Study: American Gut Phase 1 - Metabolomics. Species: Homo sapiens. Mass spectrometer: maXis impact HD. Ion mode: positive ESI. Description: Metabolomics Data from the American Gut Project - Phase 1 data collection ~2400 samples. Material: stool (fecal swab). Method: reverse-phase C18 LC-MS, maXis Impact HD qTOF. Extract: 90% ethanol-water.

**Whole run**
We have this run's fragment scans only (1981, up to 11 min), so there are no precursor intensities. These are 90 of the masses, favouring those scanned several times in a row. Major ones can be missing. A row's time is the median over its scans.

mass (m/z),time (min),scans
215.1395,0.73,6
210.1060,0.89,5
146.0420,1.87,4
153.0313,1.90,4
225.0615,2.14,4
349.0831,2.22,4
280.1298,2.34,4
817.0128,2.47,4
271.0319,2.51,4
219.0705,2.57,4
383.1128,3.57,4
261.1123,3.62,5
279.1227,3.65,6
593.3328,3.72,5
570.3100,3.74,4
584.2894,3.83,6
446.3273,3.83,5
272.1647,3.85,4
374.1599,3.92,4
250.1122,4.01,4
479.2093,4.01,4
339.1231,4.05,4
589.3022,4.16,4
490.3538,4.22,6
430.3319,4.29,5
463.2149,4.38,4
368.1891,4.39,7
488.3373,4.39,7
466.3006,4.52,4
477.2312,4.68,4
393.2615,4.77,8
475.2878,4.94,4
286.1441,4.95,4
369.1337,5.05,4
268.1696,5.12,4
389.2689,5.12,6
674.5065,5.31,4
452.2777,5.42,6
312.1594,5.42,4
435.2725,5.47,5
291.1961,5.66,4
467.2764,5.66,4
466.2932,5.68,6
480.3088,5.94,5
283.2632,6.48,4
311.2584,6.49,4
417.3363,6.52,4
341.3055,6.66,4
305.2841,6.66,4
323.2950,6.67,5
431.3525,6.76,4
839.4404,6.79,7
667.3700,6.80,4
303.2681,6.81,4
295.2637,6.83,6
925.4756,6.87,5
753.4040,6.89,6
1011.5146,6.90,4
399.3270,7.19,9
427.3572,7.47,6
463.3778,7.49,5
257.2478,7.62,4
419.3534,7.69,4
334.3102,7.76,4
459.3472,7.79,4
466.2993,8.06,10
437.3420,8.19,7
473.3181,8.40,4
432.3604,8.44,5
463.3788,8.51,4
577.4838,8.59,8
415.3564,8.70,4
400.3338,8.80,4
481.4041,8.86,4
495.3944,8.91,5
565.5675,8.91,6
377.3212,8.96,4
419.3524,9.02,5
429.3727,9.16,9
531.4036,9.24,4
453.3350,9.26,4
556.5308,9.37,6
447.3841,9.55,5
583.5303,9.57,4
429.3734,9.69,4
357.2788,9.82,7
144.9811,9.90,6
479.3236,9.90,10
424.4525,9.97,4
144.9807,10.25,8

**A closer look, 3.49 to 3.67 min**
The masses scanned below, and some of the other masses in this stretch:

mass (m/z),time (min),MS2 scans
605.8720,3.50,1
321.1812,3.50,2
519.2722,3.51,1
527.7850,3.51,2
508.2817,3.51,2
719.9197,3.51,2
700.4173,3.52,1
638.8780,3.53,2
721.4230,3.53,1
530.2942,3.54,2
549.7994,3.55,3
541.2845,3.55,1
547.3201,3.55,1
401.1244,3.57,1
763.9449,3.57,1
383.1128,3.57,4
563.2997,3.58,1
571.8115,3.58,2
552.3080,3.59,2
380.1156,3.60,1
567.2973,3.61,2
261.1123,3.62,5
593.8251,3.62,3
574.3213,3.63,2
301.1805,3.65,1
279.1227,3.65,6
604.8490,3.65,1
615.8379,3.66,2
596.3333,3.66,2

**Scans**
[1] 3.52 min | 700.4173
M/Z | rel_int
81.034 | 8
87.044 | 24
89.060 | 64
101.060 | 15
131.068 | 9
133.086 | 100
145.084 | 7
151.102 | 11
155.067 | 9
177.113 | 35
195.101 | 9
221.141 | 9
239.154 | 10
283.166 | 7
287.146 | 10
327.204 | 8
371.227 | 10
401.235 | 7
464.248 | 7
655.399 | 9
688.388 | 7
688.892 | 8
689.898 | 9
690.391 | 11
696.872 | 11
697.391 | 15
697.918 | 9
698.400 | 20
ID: Low-mass fragments fit 133.086 C6H13O3+, 89.060 C4H9O2+, 87.044 C4H7O2+, 81.034 C5H5O+. Possible markers: 133.086 (polyethylene glycol unit), 89.060 (polyethylene glycol unit). No formula scored well. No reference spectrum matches.

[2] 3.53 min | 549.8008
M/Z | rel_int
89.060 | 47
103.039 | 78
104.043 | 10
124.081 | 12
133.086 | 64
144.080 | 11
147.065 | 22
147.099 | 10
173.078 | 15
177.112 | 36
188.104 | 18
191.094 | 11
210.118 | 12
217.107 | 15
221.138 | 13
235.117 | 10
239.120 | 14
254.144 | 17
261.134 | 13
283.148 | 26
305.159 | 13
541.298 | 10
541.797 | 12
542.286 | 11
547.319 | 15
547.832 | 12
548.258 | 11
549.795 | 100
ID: Low-mass fragments fit 133.086 C6H13O3+, 103.039 C4H7O3+, 89.060 C4H9O2+. Possible markers: 133.086 (polyethylene glycol unit), 89.060 (polyethylene glycol unit). No formula scored well. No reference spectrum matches.

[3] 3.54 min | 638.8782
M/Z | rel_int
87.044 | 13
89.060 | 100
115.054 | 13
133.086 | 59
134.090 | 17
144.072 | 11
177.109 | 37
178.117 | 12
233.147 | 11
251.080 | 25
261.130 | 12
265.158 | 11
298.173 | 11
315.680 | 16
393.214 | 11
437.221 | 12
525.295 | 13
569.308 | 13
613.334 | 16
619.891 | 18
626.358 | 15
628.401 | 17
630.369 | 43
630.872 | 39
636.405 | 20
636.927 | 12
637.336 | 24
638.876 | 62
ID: Low-mass fragments fit 133.086 C6H13O3+, 115.054 C9H7+, 89.060 C4H9O2+, 87.044 C4H7O2+. Possible markers: 133.086 (polyethylene glycol unit), 89.060 (polyethylene glycol unit). No formula scored well. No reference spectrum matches.

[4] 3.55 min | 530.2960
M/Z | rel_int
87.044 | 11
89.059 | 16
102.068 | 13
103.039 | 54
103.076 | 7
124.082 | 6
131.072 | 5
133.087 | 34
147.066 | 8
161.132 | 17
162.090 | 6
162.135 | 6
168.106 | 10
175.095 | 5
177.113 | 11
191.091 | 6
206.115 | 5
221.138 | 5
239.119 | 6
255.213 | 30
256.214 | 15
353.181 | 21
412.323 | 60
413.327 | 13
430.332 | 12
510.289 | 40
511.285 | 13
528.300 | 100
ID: Mass differences fit HF to 510.289. Low-mass fragments fit 161.132 C12H17+, 103.076 C5H11O2+, 103.039 C4H7O3+, 89.059 C4H9O2+, 87.044 C4H7O2+. Possible markers: 89.059 (polyethylene glycol unit). No formula scored well. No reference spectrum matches.

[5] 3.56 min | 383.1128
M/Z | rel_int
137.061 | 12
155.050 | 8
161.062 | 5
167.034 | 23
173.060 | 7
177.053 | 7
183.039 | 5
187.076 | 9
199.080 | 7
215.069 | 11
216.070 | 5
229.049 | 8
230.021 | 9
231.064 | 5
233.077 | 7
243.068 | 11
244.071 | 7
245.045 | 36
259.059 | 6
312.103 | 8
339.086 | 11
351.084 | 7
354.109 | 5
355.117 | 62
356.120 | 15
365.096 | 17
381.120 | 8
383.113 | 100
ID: Ion formula probably C21H19O7+.
Fragment ions:
  155.050 = C11H7O+
  167.034 = C8H7O4+
  173.060 = C11H9O2+
  187.076 = C12H11O2+ (C9H8O5 lost)
  229.049 = C13H9O4+ (C8H10O3 lost)
  245.045 = C13H9O5+ (C8H10O2 lost)
  259.059 = C14H11O5+ (C7H8O2 lost)
  339.086 = C19H15O6+ (C2H4O lost)
  355.117 = C20H19O6+ (CO lost)
  383.113 = C21H19O7+ precursor

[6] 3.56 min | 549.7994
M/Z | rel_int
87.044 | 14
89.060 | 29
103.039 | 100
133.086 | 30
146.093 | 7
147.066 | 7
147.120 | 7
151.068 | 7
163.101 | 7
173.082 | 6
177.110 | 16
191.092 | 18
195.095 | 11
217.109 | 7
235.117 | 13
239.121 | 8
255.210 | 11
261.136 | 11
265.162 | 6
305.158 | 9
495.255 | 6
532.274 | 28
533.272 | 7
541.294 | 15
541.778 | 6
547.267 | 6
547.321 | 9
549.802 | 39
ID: Low-mass fragments fit 103.039 C4H7O3+, 89.060 C4H9O2+, 87.044 C4H7O2+. Possible markers: 89.060 (polyethylene glycol unit). No formula scored well. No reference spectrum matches.

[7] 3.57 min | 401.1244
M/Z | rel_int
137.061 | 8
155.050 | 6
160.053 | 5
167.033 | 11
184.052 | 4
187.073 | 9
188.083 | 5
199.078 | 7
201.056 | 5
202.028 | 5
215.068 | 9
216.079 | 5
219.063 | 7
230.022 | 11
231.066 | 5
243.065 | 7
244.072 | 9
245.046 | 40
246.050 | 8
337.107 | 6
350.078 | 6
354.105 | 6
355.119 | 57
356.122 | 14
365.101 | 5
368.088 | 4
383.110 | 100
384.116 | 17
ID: Ion formula probably C21H21O8+. This ion alone may not settle the call.

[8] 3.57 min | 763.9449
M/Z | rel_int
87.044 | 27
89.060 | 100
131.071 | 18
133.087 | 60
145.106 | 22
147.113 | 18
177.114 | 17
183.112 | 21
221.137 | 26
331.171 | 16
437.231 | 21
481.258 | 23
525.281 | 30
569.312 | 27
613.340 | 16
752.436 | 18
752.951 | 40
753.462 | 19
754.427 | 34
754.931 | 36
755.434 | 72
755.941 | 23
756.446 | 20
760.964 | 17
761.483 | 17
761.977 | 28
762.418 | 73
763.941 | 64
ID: Low-mass fragments fit 147.113 C6H15N2O2+, 133.087 C6H13O3+, 89.060 C4H9O2+, 87.044 C4H7O2+. Possible markers: 133.087 (polyethylene glycol unit), 89.060 (polyethylene glycol unit). No formula scored well. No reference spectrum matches.

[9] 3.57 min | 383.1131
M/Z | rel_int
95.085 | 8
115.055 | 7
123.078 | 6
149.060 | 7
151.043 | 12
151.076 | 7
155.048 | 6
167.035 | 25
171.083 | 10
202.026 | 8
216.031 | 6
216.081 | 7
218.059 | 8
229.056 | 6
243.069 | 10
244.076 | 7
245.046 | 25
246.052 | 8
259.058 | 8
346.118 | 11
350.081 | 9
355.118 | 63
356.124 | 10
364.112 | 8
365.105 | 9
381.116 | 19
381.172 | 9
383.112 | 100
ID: Ion C21H19O7+, likely [M+H]+ of C21H18O7; structure open.

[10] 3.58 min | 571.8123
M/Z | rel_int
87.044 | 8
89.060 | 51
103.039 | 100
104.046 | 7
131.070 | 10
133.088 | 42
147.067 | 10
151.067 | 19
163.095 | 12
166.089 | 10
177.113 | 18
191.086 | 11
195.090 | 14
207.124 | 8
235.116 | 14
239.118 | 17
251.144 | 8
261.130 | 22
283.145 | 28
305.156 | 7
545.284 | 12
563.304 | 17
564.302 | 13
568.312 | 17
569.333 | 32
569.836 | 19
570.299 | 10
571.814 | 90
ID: Low-mass fragments fit 103.039 C4H7O3+, 89.060 C4H9O2+, 87.044 C4H7O2+. Possible markers: 89.060 (polyethylene glycol unit). No formula scored well. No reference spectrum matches.

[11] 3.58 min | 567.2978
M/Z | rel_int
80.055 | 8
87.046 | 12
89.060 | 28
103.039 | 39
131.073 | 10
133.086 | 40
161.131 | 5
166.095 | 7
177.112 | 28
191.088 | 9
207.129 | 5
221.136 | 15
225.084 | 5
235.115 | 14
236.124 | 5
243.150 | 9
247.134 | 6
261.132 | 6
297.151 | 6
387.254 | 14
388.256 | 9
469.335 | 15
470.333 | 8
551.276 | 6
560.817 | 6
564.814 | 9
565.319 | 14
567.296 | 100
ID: Ion formula probably C30H47O8S+. This scan alone may not settle the call.
Fragment ions:
  103.039 = C4H7O3+
  235.115 = C14H19OS+
  236.124 = C14H20OS+•
  247.134 = C15H19O3+
  261.132 = C16H21OS+
  297.151 = C16H25O3S+
  567.296 = C30H47O8S+ precursor
Chance of each structure for C30H46O8S [M+H]+:
  CC1(C(=O)O)CC(O)C2(C)CCC3(C)C(=CC(=O)C4C5(C)CCC(OS(=O)(=O)O)C(C)(C)C5CCC43C)C2C1: 0.09
  CC1(C(=O)O)CCC2(C)C(O)CC3(C)C(=CC(=O)C4C5(C)CCC(OS(=O)(=O)O)C(C)(C)C5CCC43C)C2C1: 0.06
  CC(=O)OC1CC2C(CCC3CC(OS(C)(=O)=O)CCC32C)C2CC3OC4(OCC(C)CC4=O)C(C)C3C12C: 0.05
  not listed: 0.80

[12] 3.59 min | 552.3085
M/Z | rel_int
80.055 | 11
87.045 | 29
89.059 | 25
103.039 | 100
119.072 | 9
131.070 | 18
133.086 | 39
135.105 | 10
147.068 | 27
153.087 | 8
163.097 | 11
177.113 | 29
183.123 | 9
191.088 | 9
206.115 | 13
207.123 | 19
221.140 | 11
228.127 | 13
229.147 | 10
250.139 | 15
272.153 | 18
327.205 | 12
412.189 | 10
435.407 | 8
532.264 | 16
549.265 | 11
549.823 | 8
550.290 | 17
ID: Low-mass fragments fit 103.039 C4H7O3+, 87.045 C4H7O2+. No formula scored well. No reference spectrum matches.

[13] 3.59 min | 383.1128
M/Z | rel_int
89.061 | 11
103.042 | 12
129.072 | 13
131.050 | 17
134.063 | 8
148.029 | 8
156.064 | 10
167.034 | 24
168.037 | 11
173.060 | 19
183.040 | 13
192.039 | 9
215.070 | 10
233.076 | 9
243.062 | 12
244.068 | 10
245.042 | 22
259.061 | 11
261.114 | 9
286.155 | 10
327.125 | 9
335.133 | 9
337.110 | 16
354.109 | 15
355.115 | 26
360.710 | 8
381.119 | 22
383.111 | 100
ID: Ion formula probably C21H19O7+. This scan alone may not settle the call.

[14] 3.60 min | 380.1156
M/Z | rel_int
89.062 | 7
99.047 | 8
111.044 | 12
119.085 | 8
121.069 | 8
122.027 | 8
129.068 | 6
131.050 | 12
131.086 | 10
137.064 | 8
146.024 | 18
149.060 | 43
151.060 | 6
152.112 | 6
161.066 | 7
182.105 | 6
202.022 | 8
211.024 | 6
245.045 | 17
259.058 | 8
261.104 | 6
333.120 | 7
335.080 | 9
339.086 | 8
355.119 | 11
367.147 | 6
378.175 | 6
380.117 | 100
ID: Low-mass fragments fit 131.086 C10H11+, 119.085 C9H11+. No formula scored well. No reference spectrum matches.

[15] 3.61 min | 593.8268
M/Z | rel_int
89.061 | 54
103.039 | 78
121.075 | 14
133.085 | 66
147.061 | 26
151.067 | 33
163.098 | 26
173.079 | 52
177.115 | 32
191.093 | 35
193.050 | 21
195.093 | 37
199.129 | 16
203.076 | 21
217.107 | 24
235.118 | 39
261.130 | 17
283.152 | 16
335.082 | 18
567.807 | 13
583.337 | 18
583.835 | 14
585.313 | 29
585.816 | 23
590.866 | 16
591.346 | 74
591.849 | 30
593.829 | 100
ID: Low-mass fragments fit 103.039 C4H7O3+, 89.061 C4H9O2+. Possible markers: 89.061 (polyethylene glycol unit). No formula scored well. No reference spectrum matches.

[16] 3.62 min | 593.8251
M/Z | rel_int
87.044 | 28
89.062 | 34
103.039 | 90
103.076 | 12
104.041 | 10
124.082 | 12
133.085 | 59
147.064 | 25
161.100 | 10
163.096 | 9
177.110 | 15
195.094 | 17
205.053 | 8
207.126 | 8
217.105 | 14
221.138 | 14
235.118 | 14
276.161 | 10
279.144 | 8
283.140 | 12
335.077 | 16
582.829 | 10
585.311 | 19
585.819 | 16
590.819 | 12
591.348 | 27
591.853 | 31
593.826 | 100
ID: Low-mass fragments fit 103.076 C5H11O2+, 103.039 C4H7O3+, 87.044 C4H7O2+. No formula scored well. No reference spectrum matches.

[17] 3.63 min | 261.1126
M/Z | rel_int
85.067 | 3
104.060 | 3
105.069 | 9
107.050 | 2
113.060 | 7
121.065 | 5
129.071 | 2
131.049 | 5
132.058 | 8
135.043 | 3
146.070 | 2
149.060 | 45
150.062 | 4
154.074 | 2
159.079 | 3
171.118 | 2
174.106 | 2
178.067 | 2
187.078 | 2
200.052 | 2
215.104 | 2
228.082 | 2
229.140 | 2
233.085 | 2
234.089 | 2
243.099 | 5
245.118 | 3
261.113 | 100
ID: Composition C15H17O4+; not identified further. This scan alone may not settle the call.
Fragment ions:
  105.069 = C8H9+ (C7H8O4 lost)
  113.060 = C6H9O2+ (C9H8O2 lost)
  121.065 = C8H9O+ (C7H8O3 lost)
  131.049 = C9H7O+ (C6H10O3 lost)
  149.060 = C9H9O2+ (C6H8O2 lost)
  171.118 = C13H15+ (C2H2O4 lost)
  261.113 = C15H17O4+ precursor

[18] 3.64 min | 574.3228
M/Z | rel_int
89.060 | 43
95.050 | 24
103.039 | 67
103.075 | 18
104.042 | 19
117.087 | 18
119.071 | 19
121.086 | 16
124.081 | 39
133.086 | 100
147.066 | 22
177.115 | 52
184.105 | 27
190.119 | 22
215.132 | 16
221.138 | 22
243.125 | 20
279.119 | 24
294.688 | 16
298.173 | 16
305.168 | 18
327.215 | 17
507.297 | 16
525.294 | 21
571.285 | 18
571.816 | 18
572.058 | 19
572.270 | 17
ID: Low-mass fragments fit 121.086 C5H13O3+, 103.039 C4H7O3+, 95.050 C6H7O+, 89.060 C4H9O2+. Possible markers: 89.060 (polyethylene glycol unit). No formula scored well. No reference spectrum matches.

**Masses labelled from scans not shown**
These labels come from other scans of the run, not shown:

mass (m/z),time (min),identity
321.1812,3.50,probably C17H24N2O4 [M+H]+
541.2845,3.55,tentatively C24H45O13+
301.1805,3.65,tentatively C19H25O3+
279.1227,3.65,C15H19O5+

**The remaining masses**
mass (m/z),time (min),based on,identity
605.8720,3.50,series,"likely a PEG-type polymer or detergent, one of a series with steps of C2H4O"
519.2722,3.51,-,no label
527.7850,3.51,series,"likely a PEG-type polymer or detergent, one of a series with steps of C2H4O"
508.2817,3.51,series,"likely a PEG-type polymer or detergent, one of a series with steps of C2H4O"
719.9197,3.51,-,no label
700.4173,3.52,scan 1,no label
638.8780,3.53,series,"likely a PEG-type polymer or detergent, one of a series with steps of C2H4O"
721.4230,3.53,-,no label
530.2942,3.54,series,"likely a PEG-type polymer or detergent, one of a series with steps of C2H4O"
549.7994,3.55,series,"likely a PEG-type polymer or detergent, one of a series with steps of C2H4O"
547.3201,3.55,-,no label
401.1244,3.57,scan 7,tentatively C21H21O8+
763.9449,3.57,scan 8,no label
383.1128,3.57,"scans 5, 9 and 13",probably C21H18O7 [M+H]+
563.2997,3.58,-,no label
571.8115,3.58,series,"likely a PEG-type polymer or detergent, one of a series with steps of C2H4O"
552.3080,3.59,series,"likely a PEG-type polymer or detergent, one of a series with steps of C2H4O"
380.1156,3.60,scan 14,no label
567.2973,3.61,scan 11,tentatively C30H47O8S+
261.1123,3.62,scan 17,probably C15H17O4+
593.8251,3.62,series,"likely a PEG-type polymer or detergent, one of a series with steps of C2H4O"
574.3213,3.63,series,"likely a PEG-type polymer or detergent, one of a series with steps of C2H4O"
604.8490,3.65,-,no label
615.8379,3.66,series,"likely a PEG-type polymer or detergent, one of a series with steps of C2H4O"
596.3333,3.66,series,"likely a PEG-type polymer or detergent, one of a series with steps of C2H4O"